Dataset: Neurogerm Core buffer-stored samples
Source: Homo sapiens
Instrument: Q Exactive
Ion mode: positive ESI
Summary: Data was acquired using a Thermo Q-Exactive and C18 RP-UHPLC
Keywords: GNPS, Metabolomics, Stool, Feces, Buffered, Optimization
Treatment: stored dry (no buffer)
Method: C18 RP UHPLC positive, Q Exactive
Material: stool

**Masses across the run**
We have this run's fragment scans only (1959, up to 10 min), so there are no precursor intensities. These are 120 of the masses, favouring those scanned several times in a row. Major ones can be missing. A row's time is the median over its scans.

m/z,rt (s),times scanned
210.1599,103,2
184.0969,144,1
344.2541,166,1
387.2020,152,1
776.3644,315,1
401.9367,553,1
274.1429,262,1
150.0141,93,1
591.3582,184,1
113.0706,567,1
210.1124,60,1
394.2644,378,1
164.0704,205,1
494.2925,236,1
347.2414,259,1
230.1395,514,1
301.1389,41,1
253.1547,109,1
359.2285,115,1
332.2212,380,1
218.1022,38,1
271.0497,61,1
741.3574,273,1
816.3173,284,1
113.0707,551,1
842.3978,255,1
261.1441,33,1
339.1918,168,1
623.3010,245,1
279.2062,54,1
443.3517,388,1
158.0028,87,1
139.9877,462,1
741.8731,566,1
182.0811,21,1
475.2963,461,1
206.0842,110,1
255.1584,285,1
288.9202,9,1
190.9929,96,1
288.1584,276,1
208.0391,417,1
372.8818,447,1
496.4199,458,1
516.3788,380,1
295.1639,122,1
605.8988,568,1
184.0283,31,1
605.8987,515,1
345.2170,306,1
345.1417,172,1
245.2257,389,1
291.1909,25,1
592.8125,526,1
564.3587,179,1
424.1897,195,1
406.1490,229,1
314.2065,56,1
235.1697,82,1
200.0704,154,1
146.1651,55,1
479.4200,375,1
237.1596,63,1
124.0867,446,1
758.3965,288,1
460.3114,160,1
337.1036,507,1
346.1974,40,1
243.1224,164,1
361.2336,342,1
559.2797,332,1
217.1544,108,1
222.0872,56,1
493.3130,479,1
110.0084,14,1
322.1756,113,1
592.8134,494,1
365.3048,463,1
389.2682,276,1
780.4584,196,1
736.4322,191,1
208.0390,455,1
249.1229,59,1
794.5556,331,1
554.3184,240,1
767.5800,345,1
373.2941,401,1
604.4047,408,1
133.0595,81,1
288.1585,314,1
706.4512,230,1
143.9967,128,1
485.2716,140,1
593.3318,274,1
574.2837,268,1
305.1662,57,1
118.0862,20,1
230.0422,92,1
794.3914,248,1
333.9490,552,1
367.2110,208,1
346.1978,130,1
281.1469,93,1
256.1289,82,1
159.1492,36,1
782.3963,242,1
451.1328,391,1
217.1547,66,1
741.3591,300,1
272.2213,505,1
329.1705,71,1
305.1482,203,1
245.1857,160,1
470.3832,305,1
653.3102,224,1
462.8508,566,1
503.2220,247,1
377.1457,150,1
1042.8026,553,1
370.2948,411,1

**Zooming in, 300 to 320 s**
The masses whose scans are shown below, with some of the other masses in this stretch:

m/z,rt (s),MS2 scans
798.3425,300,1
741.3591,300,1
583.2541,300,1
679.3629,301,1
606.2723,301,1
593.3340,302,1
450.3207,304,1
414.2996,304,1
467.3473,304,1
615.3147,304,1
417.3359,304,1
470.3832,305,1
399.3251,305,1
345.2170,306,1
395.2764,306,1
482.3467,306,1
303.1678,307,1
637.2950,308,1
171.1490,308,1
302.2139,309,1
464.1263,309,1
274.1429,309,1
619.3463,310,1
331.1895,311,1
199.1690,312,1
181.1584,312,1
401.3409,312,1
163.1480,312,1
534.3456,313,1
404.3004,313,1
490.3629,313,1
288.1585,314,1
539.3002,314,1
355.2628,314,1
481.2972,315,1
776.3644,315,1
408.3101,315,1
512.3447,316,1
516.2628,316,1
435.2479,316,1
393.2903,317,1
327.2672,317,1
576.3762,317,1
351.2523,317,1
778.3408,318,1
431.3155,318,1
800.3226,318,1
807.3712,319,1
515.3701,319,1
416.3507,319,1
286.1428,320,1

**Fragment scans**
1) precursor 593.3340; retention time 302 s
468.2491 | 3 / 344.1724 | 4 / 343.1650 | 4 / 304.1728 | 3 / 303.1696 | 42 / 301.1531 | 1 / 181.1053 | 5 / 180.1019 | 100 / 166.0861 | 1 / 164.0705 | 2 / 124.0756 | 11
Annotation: [M+H]+ of C33H44N4O6, probably Urobilinogen, CCC1=C(C)C(Cc2[nH]c(Cc3[nH]c(CC4NC(=O)C(C)=C4CC)c(C)c3CCC(=O)O)c(CCC(=O)O)c2C)NC1=O. Class: Tetrapyrroles and derivatives.
Fragment ions:
303.1696 = C17H23N2O3+
180.1019 = C10H14NO2+
124.0756 = C7H10NO+
Structure candidates for C33H44N4O6 [M+H]+, most likely first:
Urobilinogen, CCC1=C(C)C(Cc2[nH]c(Cc3[nH]c(CC4NC(=O)C(C)=C4CC)c(C)c3CCC(=O)O)c(CCC(=O)O)c2C)NC1=O: 0.70
CCC1=C(C)C(Cc2[nH]c(Cc3[nH]c(CC4NC(=O)C(CC)=C4C)c(C)c3CCC(=O)O)c(CCC(=O)O)c2C)NC1=O: 0.06
something else: 0.24

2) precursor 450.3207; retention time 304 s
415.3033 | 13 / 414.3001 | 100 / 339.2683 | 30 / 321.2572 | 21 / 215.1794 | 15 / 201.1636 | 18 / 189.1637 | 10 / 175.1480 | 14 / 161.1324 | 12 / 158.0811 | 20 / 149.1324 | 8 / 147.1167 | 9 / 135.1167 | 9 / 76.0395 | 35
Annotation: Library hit: Glycoursodeoxycholic acid; C26H43NO5; [M+H]+; CC(CCC(=O)NCC(=O)O)C1CCC2C3C(O)CC4CC(O)CCC4(C)C3CCC12C.
Fragment ions:
414.3001 = C26H40NO3+ loss of 2 H2O
339.2683 = C24H35O+
321.2572 = C24H33+
215.1794 = C16H23+
201.1636 = C15H21+
189.1637 = C14H21+
175.1480 = C13H19+
161.1324 = C12H17+
158.0811 = C7H12NO3+
149.1324 = C11H17+
147.1167 = C11H15+
135.1167 = C10H15+
76.0395 = C2H6NO2+

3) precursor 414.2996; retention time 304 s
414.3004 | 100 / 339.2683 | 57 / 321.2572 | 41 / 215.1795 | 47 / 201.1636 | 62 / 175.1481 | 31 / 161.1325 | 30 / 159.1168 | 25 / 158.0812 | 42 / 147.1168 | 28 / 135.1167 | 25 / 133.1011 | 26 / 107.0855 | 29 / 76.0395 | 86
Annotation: Elutes with scan 2, and together they fit one molecule, C26H43NO5, as [M+H]+ there and [M+H-2H2O]+ here. That would make the ion C26H40NO3+.
Fragment ions:
414.3004 = precursor
339.2683 = C24H35O+ loss of C2H5NO2
321.2572 = C24H33+ loss of C2H7NO3
215.1795 = C16H23+
201.1636 = C15H21+
175.1481 = C13H19+
161.1325 = C12H17+
159.1168 = C12H15+
158.0812 = C7H12NO3+
147.1168 = C11H15+
135.1167 = C10H15+
133.1011 = C10H13+
107.0855 = C8H11+
76.0395 = C2H6NO2+

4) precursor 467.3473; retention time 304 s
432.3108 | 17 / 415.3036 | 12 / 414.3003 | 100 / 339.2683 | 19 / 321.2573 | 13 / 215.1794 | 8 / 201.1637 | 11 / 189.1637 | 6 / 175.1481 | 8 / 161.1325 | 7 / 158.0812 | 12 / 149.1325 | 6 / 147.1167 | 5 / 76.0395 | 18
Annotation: Comes out with scan 2, and the two masses fit one molecule, C26H43NO5, as [M+H]+ there and [M+NH4]+ here. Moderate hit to Glycoursodeoxycholic acid, CC(CCC(=O)NCC(=O)O)C1CCC2C3C(O)CC4CC(O)CCC4(C)C3CCC12C; C26H43NO5 as [M+NH4]+. The formula is firmer than the structure.
Fragment ions:
432.3108 = C26H42NO4+ loss of H2O + NH3
414.3003 = C26H40NO3+ loss of 2 H2O + NH3
339.2683 = C24H35O+
321.2573 = C24H33+
215.1794 = C16H23+
201.1637 = C15H21+
189.1637 = C14H21+
175.1481 = C13H19+
161.1325 = C12H17+
158.0812 = C7H12NO3+
149.1325 = C11H17+
147.1167 = C11H15+
76.0395 = C2H6NO2+

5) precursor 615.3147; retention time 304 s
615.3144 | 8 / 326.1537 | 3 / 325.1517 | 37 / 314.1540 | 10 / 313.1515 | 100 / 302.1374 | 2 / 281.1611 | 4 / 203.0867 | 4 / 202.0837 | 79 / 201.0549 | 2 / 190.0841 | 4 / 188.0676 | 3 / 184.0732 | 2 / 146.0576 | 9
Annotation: Comes out with scan 1, and the two masses fit one molecule, C33H44N4O6, as [M+H]+ there and [M+Na]+ here. [M+Na]+ of C33H44N4O6, probably Urobilinogen, CCC1=C(C)C(Cc2[nH]c(Cc3[nH]c(CC4NC(=O)C(C)=C4CC)c(C)c3CCC(=O)O)c(CCC(=O)O)c2C)NC1=O.
Fragment ions:
615.3144 = precursor
202.0837 = C10H13NNaO2+
146.0576 = C7H9NNaO+
Structure candidates for C33H44N4O6 [M+Na]+, most likely first:
Urobilinogen, CCC1=C(C)C(Cc2[nH]c(Cc3[nH]c(CC4NC(=O)C(C)=C4CC)c(C)c3CCC(=O)O)c(CCC(=O)O)c2C)NC1=O: 0.74
CCC1=C(C)C(Cc2[nH]c(Cc3[nH]c(CC4NC(=O)C(CC)=C4C)c(C)c3CCC(=O)O)c(CCC(=O)O)c2C)NC1=O: 0.08
something else: 0.18

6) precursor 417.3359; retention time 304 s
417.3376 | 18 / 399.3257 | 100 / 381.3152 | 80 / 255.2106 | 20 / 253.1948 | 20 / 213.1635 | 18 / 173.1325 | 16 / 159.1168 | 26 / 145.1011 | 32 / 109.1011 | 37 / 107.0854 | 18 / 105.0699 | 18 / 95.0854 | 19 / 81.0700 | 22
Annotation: Composition C27H45O3+; not identified further.
Fragment ions:
417.3376 = precursor
399.3257 = C27H43O2+ loss of H2O
381.3152 = C27H41O+ loss of 2 H2O
255.2106 = C19H27+
213.1635 = C16H21+
173.1325 = C13H17+
159.1168 = C12H15+
145.1011 = C11H13+
109.1011 = C8H13+
107.0854 = C8H11+
105.0699 = C8H9+
95.0854 = C7H11+
81.0700 = C6H9+

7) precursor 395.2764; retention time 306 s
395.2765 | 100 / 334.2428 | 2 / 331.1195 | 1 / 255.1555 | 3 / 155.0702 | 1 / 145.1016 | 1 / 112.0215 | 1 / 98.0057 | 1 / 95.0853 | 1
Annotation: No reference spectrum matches. No formula scored well. Fragments with one fitting formula: 155.0702 C8H11O3+, 145.1016 C11H13+, 95.0853 C7H11+.

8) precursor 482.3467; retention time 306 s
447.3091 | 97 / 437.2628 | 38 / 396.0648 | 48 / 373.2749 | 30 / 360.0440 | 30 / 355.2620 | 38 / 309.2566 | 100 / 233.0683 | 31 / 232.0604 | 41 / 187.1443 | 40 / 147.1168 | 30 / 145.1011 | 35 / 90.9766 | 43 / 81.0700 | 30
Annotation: Composition C27H48NO6+; not identified further. A better scan would help confirm this.
Fragment ions:
447.3091 = C27H43O5+ loss of H2O + NH3
373.2749 = C24H37O3+
355.2620 = C24H35O2+
147.1168 = C11H15+
145.1011 = C11H13+
81.0700 = C6H9+

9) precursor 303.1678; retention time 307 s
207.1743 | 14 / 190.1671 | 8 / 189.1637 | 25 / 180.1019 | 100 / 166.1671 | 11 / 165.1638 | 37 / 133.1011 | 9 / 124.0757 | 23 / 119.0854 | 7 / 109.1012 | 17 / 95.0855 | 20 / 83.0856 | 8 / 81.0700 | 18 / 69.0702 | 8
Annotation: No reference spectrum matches. No formula scored well. Fragments with one fitting formula: 165.1638 C12H21+, 133.1011 C10H13+, 124.0757 C7H10NO+, 119.0854 C9H11+, 109.1012 C8H13+, 95.0855 C7H11+, 83.0856 C6H11+, 81.0700 C6H9+, 69.0702 C5H9+.

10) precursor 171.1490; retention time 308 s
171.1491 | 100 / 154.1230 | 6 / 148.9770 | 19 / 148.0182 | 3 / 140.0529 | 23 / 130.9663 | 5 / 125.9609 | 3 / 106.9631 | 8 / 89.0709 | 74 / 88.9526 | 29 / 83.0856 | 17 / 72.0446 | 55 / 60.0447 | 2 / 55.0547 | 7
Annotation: [M+H]+ of C9H18N2O, probably 3-Cyclohexyl-1,1-dimethylurea, CN(C)C(=O)NC1CCCCC1.
Fragment ions:
171.1491 = precursor
154.1230 = C9H16NO+ loss of NH3
89.0709 = C3H9N2O+ loss of C6H10
83.0856 = C6H11+ loss of C3H8N2O
72.0446 = C3H6NO+ loss of C6H13N
55.0547 = C4H7+
Structure candidates for C9H18N2O [M+H]+, most likely first:
3-Cyclohexyl-1,1-dimethylurea, CN(C)C(=O)NC1CCCCC1: 0.73
something else: 0.27

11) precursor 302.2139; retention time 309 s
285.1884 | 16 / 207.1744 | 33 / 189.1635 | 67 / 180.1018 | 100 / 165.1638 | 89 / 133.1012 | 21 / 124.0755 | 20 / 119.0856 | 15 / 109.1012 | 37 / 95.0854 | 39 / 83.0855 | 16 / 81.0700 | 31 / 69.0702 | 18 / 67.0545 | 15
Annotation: Ion formula probably C16H32NO2S+. A better scan would help confirm this.
Fragment ions:
285.1884 = C16H29O2S+ loss of NH3
207.1744 = C14H23O+
189.1635 = C14H21+
165.1638 = C12H21+
133.1012 = C10H13+
124.0755 = C7H10NO+
119.0856 = C9H11+
109.1012 = C8H13+
95.0854 = C7H11+
83.0855 = C6H11+
81.0700 = C6H9+
69.0702 = C5H9+
67.0545 = C5H7+

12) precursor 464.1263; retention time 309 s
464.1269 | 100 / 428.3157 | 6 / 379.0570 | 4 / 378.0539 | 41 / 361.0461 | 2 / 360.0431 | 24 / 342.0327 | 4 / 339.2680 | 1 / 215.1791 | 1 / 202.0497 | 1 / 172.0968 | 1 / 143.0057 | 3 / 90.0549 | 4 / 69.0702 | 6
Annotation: [M+H]+ of C23H23ClFNO6; a weak lead is COc1cc2c(cc1Cc1c(O)ccc(Cl)c1F)c(=O)c(C(=O)O)cn2C(CO)C(C)C or something close to it.
Fragment ions:
464.1269 = precursor
378.0539 = C18H14ClFNO5+ loss of C5H10O
360.0431 = C18H12ClFNO4+
143.0057 = C7H5ClF+
90.0549 = C3H8NO2+
69.0702 = C5H9+

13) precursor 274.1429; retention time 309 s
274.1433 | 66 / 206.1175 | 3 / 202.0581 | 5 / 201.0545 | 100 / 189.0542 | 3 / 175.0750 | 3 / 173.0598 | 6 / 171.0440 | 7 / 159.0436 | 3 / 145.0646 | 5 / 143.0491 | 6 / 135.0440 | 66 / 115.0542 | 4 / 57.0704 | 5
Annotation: Neutral formula C16H19NO3 ([M+H]+); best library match Piperlonguminine, SMILES CC(C)CNC(=O)C=CC=Cc1ccc2c(c1)OCO2.
Fragment ions:
274.1433 = precursor
206.1175 = C12H16NO2+ loss of C4H4O
201.0545 = C12H9O3+ loss of C4H11N
175.0750 = C11H11O2+ loss of C5H9NO
173.0598 = C11H9O2+
171.0440 = C11H7O2+
159.0436 = C10H7O2+
145.0646 = C10H9O+
143.0491 = C10H7O+
135.0440 = C8H7O2+
115.0542 = C9H7+
57.0704 = C4H9+

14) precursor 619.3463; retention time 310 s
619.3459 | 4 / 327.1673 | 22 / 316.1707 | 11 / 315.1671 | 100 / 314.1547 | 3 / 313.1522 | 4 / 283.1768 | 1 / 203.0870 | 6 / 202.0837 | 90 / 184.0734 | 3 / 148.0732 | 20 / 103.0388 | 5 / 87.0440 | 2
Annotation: [M+Na]+ of C33H48N4O6, probably Stercobilinogen, CCC1C(=O)NC(Cc2[nH]c(Cc3[nH]c(CC4NC(=O)C(C)C4CC)c(C)c3CCC(=O)O)c(CCC(=O)O)c2C)C1C.
Fragment ions:
619.3459 = precursor
313.1522 = C16H22N2NaO3+
202.0837 = C10H13NNaO2+
148.0732 = C7H11NNaO+
103.0388 = C4H7O3+
Structure candidates for C33H48N4O6 [M+Na]+, most likely first:
Stercobilinogen, CCC1C(=O)NC(Cc2[nH]c(Cc3[nH]c(CC4NC(=O)C(C)C4CC)c(C)c3CCC(=O)O)c(CCC(=O)O)c2C)C1C: 0.77
something else: 0.23

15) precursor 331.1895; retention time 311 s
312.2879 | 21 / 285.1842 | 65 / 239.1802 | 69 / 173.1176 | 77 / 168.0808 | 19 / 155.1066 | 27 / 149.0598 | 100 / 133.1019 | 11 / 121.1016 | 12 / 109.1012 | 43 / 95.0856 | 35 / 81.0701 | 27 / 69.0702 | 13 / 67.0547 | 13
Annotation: Composition C20H27O4+; not identified further.
Fragment ions:
285.1842 = C19H25O2+ loss of CH2O2
239.1802 = C18H23+ loss of C2H4O4
173.1176 = C9H17O3+
155.1066 = C9H15O2+
149.0598 = C9H9O2+
133.1019 = C10H13+
121.1016 = C9H13+
109.1012 = C8H13+
95.0856 = C7H11+
81.0701 = C6H9+
69.0702 = C5H9+
67.0547 = C5H7+
Structure candidates for C20H26O4 [M+H]+, most likely first:
Fujenal, C=C1CC2(C=O)CC1CCC2C1(C)CCCC2(C)C(=O)OC(=O)C21: 0.06
17-hydroxyjolkinolide A, CC1(C)CCCC2(C)C1CCC13OC1C1=C(CO)C(=O)OC1=CC23: 0.05
CC1C2=CC(=O)OC2=CC2C1CCC1C(C)(C(=O)O)CCCC21C: 0.04
something else: 0.85

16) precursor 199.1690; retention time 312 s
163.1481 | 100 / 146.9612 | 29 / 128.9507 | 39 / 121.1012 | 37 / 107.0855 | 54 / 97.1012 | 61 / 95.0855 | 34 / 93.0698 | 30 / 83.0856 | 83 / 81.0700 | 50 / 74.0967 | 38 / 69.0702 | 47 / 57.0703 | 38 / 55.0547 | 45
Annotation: Composition C12H23O2+; not identified further.
Fragment ions:
163.1481 = C12H19+ loss of 2 H2O
121.1012 = C9H13+
107.0855 = C8H11+
97.1012 = C7H13+
95.0855 = C7H11+
93.0698 = C7H9+
83.0856 = C6H11+
81.0700 = C6H9+
69.0702 = C5H9+
57.0703 = C4H9+
55.0547 = C4H7+

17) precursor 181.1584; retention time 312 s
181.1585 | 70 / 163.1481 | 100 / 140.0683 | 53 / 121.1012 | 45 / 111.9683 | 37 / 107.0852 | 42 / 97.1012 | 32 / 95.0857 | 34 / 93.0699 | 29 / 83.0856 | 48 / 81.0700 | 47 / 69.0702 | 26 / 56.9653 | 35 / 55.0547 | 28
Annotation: Likely formula C12H22O2 ([M+H-H2O]+, ion C12H21O+).
Fragment ions:
181.1585 = precursor
163.1481 = C12H19+ loss of H2O
121.1012 = C9H13+ loss of C3H8O
107.0852 = C8H11+ loss of C4H10O
97.1012 = C7H13+ loss of C5H8O
95.0857 = C7H11+ loss of C5H10O
93.0699 = C7H9+ loss of C5H12O
83.0856 = C6H11+ loss of C6H10O
81.0700 = C6H9+
69.0702 = C5H9+
55.0547 = C4H7+

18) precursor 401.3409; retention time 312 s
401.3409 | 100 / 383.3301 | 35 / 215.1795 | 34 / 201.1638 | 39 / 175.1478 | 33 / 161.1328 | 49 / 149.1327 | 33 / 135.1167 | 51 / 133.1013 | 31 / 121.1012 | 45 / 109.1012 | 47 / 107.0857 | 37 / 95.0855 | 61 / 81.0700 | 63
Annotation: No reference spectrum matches. No formula scored well. Losses from the precursor: H2O to 383.3301. Fragments with one fitting formula: 161.1328 C12H17+, 149.1327 C11H17+, 135.1167 C10H15+, 133.1013 C10H13+, 121.1012 C9H13+, 109.1012 C8H13+, 107.0857 C8H11+, 95.0855 C7H11+, 81.0700 C6H9+.

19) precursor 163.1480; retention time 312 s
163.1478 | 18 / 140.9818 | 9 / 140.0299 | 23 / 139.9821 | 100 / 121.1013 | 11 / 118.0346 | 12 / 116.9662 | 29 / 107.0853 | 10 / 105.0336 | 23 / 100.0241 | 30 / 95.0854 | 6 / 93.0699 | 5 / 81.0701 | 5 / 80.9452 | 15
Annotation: Composition C12H19+; not identified further. A better scan would help confirm this. Much of the strong signal is not assigned to this ion.

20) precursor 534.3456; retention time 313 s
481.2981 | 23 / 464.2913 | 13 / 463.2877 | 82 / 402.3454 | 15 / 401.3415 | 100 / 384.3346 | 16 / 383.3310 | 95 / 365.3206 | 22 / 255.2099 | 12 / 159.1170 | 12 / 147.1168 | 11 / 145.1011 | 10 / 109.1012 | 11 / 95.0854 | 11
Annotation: Likely formula C27H48O7S ([M+NH4]+, ion C27H52NO7S+).

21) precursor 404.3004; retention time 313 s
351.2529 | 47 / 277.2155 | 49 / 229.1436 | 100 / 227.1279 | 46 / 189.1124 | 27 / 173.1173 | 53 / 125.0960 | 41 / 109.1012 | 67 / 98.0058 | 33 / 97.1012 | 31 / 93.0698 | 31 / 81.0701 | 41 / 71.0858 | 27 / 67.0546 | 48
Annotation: Likely formula C21H38O6 ([M+NH4]+, ion C21H42NO6+).
Fragment ions:
351.2529 = C21H35O4+ loss of 2 H2O + NH3
277.2155 = C18H29O2+
229.1436 = C12H21O4+
189.1124 = C9H17O4+
173.1173 = C9H17O3+
125.0960 = C8H13O+
109.1012 = C8H13+
97.1012 = C7H13+
93.0698 = C7H9+
81.0701 = C6H9+
71.0858 = C5H11+
67.0546 = C5H7+

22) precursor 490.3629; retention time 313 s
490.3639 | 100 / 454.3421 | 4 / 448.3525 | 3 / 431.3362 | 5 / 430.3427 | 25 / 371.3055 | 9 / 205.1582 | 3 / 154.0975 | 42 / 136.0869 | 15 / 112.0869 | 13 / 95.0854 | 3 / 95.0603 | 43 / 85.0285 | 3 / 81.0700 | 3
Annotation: Ion formula probably C28H48N3O4+.
Fragment ions:
490.3639 = precursor
454.3421 = C28H44N3O2+ loss of 2 H2O
448.3525 = C26H46N3O3+ loss of C2H2O
430.3427 = C26H44N3O2+ loss of C2H4O2
371.3055 = C24H39N2O+
205.1582 = C14H21O+
154.0975 = C7H12N3O+
136.0869 = C7H10N3+
112.0869 = C5H10N3+
95.0854 = C7H11+
95.0603 = C5H7N2+
85.0285 = C4H5O2+
81.0700 = C6H9+

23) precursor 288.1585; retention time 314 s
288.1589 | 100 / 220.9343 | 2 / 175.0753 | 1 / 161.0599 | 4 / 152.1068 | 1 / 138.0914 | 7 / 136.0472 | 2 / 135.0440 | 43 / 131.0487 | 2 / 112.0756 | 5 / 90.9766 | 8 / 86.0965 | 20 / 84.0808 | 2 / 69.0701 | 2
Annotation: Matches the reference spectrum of Piperanine. Formula C17H21NO3, ion [M+H]+, structure O=C(C=CCCc1ccc2c(c1)OCO2)N1CCCCC1.
Fragment ions:
288.1589 = precursor
175.0753 = C11H11O2+
161.0599 = C10H9O2+
152.1068 = C9H14NO+
138.0914 = C8H12NO+
135.0440 = C8H7O2+ methylenedioxybenzyl or methoxybenzoyl
131.0487 = C9H7O+
112.0756 = C6H10NO+
86.0965 = C5H12N+
84.0808 = C5H10N+ tetrahydropyridinium (piperidine type)
69.0701 = C5H9+

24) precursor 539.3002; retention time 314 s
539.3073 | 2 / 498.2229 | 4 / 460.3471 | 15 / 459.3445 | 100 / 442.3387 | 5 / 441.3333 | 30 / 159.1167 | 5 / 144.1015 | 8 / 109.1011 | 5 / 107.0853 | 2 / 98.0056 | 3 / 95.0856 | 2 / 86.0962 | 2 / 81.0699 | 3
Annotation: Comes out with scan 20, and the two masses fit one molecule, C27H48O7S, as [M+NH4]+ there and [M+Na]+ here. So this ion is probably C27H48NaO7S+.
Fragment ions:
539.3073 = precursor
459.3445 = C27H48NaO4+ loss of SO3
441.3333 = C27H46NaO3+ loss of H2O4S
159.1167 = C12H15+
109.1011 = C8H13+

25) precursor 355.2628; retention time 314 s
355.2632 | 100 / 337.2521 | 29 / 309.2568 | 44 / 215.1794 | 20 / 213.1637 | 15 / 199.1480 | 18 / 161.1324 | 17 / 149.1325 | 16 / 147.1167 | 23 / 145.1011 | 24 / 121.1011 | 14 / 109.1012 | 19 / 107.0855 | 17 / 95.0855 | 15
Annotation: Composition C24H35O2+; not identified further. Class: Steroids and steroid derivatives.
Fragment ions:
355.2632 = precursor
337.2521 = C24H33O+ loss of H2O
309.2568 = C23H33+ loss of CH2O2
215.1794 = C16H23+
213.1637 = C16H21+
199.1480 = C15H19+
161.1324 = C12H17+
149.1325 = C11H17+
147.1167 = C11H15+
145.1011 = C11H13+
121.1011 = C9H13+
109.1012 = C8H13+
107.0855 = C8H11+
95.0855 = C7H11+

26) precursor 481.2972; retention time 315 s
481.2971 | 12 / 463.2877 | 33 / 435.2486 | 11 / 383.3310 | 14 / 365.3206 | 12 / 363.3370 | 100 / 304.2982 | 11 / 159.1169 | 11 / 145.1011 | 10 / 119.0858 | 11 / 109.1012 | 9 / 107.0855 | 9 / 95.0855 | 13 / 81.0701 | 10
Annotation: Appears at about the same time as scan 20, and the two masses fit one molecule, C27H48O7S, as [M+NH4]+ there and [M+H-2H2O]+ here. That would make the ion C27H45O5S+.

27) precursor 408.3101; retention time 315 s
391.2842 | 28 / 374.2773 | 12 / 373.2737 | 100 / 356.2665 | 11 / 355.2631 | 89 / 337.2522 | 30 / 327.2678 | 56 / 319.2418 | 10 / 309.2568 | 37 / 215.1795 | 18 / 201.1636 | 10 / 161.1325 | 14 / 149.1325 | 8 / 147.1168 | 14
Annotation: [M+NH4]+ of C24H38O4; best candidate, uncertain: 12-Ketolithocholic acid, CC(CCC(=O)O)C1CCC2C3CCC4CC(O)CCC4(C)C3CC(=O)C12C. Class: Steroids and steroid derivatives.
Fragment ions:
391.2842 = C24H39O4+ loss of NH3
373.2737 = C24H37O3+ loss of H2O + NH3
355.2631 = C24H35O2+ loss of 2 H2O + NH3
337.2522 = C24H33O+
327.2678 = C23H35O+
319.2418 = C24H31+
309.2568 = C23H33+
215.1795 = C16H23+
201.1636 = C15H21+
161.1325 = C12H17+
149.1325 = C11H17+
147.1168 = C11H15+
Structure candidates for C24H38O4 [M+NH4]+, most likely first:
12-Ketolithocholic acid, CC(CCC(=O)O)C1CCC2C3CCC4CC(O)CCC4(C)C3CC(=O)C12C: 0.57
7beta-Hydroxy-12-oxo-5beta-cholan-24-oic Acid, CC(CCC(=O)O)C1CCC2C3C(O)CC4CCCCC4(C)C3CC(=O)C12C: 0.07
3a,7k-chenodeoxy-cholic-acid, CC(CCC(=O)O)C1CCC2C3C(=O)CC4CC(O)CCC4(C)C3CCC12C: 0.06
something else: 0.30

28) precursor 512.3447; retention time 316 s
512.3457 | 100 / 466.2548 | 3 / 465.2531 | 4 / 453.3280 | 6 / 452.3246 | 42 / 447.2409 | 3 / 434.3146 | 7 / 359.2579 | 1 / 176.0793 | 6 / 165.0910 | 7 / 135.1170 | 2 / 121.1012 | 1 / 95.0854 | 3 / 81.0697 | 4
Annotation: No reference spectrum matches. No formula scored well. Losses from the precursor: C2H4O2 to 452.3246. Fragments with one fitting formula: 135.1170 C10H15+, 95.0854 C7H11+, 81.0697 C6H9+.

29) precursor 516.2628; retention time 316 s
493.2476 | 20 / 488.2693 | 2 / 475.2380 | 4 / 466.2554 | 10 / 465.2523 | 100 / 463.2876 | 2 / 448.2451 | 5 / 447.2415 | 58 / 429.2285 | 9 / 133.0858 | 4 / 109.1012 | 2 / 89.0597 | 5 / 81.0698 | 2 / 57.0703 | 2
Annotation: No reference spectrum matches. Ranked ion formulas (unconfirmed): C25H42NO8S+, score 0.71. Under C25H42NO8S+: assigned ions: 447.2415 C22H39O7S+, 133.0858 C6H13O3+, 89.0597 C4H9O2+.

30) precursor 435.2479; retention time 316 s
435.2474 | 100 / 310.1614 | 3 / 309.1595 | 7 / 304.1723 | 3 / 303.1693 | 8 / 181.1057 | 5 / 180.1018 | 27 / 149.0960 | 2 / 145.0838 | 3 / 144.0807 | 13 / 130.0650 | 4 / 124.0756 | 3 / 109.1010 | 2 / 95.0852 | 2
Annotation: Elutes with scan 27, and together they fit one molecule, C24H38O4, as [M+NH4]+ there and [M+2Na-H]+ here. From this scan alone: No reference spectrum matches. No formula scored well. Fragments with one fitting formula: 149.0960 C10H13O+, 144.0807 C10H10N+, 130.0650 C9H8N+, 124.0756 C7H10NO+, 109.1010 C8H13+, 95.0852 C7H11+. Possible markers: 130.0650 (indole methylene).

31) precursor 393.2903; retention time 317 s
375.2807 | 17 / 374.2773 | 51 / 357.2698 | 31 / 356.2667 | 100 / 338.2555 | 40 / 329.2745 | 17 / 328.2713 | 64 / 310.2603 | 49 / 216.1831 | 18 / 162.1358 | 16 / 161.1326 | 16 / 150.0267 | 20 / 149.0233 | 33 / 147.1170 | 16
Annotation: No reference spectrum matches. No formula scored well. Fragments with one fitting formula: 161.1326 C12H17+, 147.1170 C11H15+.

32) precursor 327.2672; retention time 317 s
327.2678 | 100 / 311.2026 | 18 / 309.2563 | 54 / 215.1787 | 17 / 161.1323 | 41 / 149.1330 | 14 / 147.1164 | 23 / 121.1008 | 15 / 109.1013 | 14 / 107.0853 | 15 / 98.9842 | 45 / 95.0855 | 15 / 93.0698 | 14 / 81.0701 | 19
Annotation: Composition C23H35O+; not identified further.
Fragment ions:
327.2678 = precursor
309.2563 = C23H33+ loss of H2O
215.1787 = C16H23+
161.1323 = C12H17+
149.1330 = C11H17+
147.1164 = C11H15+
121.1008 = C9H13+
109.1013 = C8H13+
107.0853 = C8H11+
95.0855 = C7H11+
93.0698 = C7H9+
81.0701 = C6H9+

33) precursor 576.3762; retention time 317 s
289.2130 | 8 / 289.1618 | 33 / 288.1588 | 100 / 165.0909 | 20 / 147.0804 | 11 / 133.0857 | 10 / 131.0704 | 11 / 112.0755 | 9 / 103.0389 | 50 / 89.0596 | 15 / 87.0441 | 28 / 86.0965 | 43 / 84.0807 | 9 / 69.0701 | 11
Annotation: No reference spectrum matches. No formula scored well. Fragments with one fitting formula: 131.0704 C6H11O3+, 103.0389 C4H7O3+, 89.0596 C4H9O2+, 87.0441 C4H7O2+, 86.0965 C5H12N+, 84.0807 C5H10N+, 69.0701 C5H9+. Possible markers: 86.0965 (leucine or isoleucine immonium).

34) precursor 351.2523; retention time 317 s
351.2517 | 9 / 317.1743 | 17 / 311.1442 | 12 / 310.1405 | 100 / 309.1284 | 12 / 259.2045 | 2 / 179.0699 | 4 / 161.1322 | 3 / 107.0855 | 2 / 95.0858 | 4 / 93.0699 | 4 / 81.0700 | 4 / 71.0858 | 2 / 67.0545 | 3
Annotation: Composition C21H35O4+; not identified further. A better scan would help confirm this. Much of the strong signal is not assigned to this ion.

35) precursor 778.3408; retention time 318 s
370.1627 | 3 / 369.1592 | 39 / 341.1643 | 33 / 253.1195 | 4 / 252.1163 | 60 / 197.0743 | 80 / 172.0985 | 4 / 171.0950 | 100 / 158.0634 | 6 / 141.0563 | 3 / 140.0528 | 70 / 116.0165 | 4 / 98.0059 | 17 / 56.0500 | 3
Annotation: Likely formula C39H51N7O6S2 ([M+H]+, ion C39H52N7O6S2+).
Fragment ions:
252.1163 = C12H18N3OS+
197.0743 = C9H13N2OS+
171.0950 = C8H15N2S+
158.0634 = C7H12NOS+
140.0528 = C7H10NS+
116.0165 = C4H6NOS+
98.0059 = C4H4NS+
Structure candidates for C39H51N7O6S2 [M+H]+, most likely first:
COCC(=O)NCCC(NC(=O)N(C)Cc1csc(C(C)C)n1)C(=O)NC(CCC(Cc1ccccc1)NC(=O)OCc1cncs1)Cc1ccccc1 (in silico): 0.08
CC(C)c1nc(CN(C)C(=O)NC(CCN(C=O)CCO)C(=O)NC(CCC(Cc2ccccc2)NC(=O)OCc2cncs2)Cc2ccccc2)cs1: 0.06
something else: 0.86

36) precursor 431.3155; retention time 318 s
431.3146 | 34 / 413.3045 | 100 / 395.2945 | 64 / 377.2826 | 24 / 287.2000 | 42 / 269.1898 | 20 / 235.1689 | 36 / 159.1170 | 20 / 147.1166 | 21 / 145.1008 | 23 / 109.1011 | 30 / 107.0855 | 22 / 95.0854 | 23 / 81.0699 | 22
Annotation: Composition C27H43O4+; not identified further. Class: Steroids and steroid derivatives.
Fragment ions:
431.3146 = precursor
413.3045 = C27H41O3+ loss of H2O
395.2945 = C27H39O2+ loss of 2 H2O
377.2826 = C27H37O+ loss of 3 H2O
287.2000 = C19H27O2+
269.1898 = C19H25O+
235.1689 = C15H23O2+
159.1170 = C12H15+
147.1166 = C11H15+
145.1008 = C11H13+
109.1011 = C8H13+
107.0855 = C8H11+
95.0854 = C7H11+
81.0699 = C6H9+

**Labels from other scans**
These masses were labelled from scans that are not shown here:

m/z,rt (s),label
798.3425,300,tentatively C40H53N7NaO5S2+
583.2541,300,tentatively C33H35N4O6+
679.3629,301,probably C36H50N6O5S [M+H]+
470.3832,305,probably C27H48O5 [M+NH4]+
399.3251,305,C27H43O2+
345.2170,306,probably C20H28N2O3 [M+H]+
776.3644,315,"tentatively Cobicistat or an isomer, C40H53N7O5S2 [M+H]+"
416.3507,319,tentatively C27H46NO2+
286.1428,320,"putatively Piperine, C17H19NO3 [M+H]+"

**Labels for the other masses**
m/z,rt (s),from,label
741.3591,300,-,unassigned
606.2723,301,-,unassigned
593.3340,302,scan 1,"likely Urobilinogen, C33H44N4O6 [M+H]+"
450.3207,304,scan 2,"putatively Glycoursodeoxycholic acid, C26H43NO5 [M+H]+"
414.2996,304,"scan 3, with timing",probably [M+H-2H2O]+ of the molecule that gives 450.3207 (putatively Glycoursodeoxycholic acid)
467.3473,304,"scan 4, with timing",probably [M+NH4]+ of the molecule that gives 450.3207 (putatively Glycoursodeoxycholic acid)
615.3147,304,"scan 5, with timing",probably [M+Na]+ of the molecule that gives 593.3340 (likely Urobilinogen)
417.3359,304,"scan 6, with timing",probably [M+H-2H2O]+ of the molecule that gives 470.3832 (C27H48O5)
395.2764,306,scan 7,unassigned
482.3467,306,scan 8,probably C27H48NO6+
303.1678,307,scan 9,unassigned
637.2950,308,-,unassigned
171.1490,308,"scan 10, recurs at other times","likely 3-Cyclohexyl-1,1-dimethylurea, C9H18N2O [M+H]+ (perhaps background, or a peak's tail)"
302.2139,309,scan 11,tentatively C16H32NO2S+
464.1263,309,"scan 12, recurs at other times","tentatively COc1cc2c(cc1Cc1c(O)ccc(Cl)c1F)c(=O)c(C(=O)O)cn2C(CO)C(C)C or an isomer, C23H23ClFNO6 [M+H]+ (perhaps background, or a peak's tail)"
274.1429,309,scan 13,"putatively Piperlonguminine, C16H19NO3 [M+H]+"
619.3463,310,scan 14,"likely Stercobilinogen, C33H48N4O6 [M+Na]+"
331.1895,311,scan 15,C20H27O4+
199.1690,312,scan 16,C12H23O2+
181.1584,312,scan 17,probably C12H22O2 [M+H-H2O]+
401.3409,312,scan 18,unassigned
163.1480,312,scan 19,probably C12H19+ (the spectrum may be mixed)
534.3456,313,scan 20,probably C27H48O7S [M+NH4]+
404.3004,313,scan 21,probably C21H38O6 [M+NH4]+
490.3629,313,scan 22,tentatively C28H48N3O4+
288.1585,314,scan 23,"putatively Piperanine, C17H21NO3 [M+H]+"
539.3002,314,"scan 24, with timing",probably [M+Na]+ of the molecule that gives 534.3456 (C27H48O7S)
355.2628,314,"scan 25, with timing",probably [M+H-2H2O]+ of the molecule that gives 408.3101 (tentatively 12-Ketolithocholic acid)
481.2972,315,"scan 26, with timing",probably [M+H-2H2O]+ of the molecule that gives 534.3456 (C27H48O7S)
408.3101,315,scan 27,"tentatively 12-Ketolithocholic acid, C24H38O4 [M+NH4]+"
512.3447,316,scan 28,unassigned
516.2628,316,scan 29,unassigned
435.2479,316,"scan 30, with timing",probably [M+2Na-H]+ of the molecule that gives 408.3101 (tentatively 12-Ketolithocholic acid)
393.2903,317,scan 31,unassigned
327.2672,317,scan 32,C23H35O+
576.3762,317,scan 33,unassigned
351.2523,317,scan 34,probably C21H35O4+ (the spectrum may be mixed)
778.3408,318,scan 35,probably C39H51N7O6S2 [M+H]+
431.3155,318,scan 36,C27H43O4+
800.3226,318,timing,probably [M+Na]+ of the molecule that gives 778.3408 (C39H51N7O6S2)
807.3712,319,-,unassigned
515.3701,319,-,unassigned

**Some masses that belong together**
- At 302 s, 2 masses probably come from one molecule, likely Urobilinogen (C33H44N4O6): 593.3340 [M+H]+ and 615.3147 [M+Na]+.
- At 304 s, 3 masses probably come from one molecule, putatively Glycoursodeoxycholic acid (C26H43NO5): 450.3207 [M+H]+, 467.3473 [M+NH4]+ and 414.2996 [M+H-2H2O]+.
- At 305 s, 2 masses probably come from one molecule, C27H48O5: 470.3832 [M+NH4]+ and 417.3359 [M+H-2H2O]+.
- At 313 s, 3 masses probably come from one molecule, C27H48O7S: 534.3456 [M+NH4]+, 539.3002 [M+Na]+ and 481.2972 [M+H-2H2O]+.
- At 315 s, 3 masses probably come from one molecule, tentatively 12-Ketolithocholic acid (C24H38O4): 408.3101 [M+NH4]+, 355.2628 [M+H-2H2O]+ and 435.2479 [M+2Na-H]+.
- At 318 s, 2 masses probably come from one molecule, C39H51N7O6S2: 778.3408 [M+H]+ and 800.3226 [M+Na]+.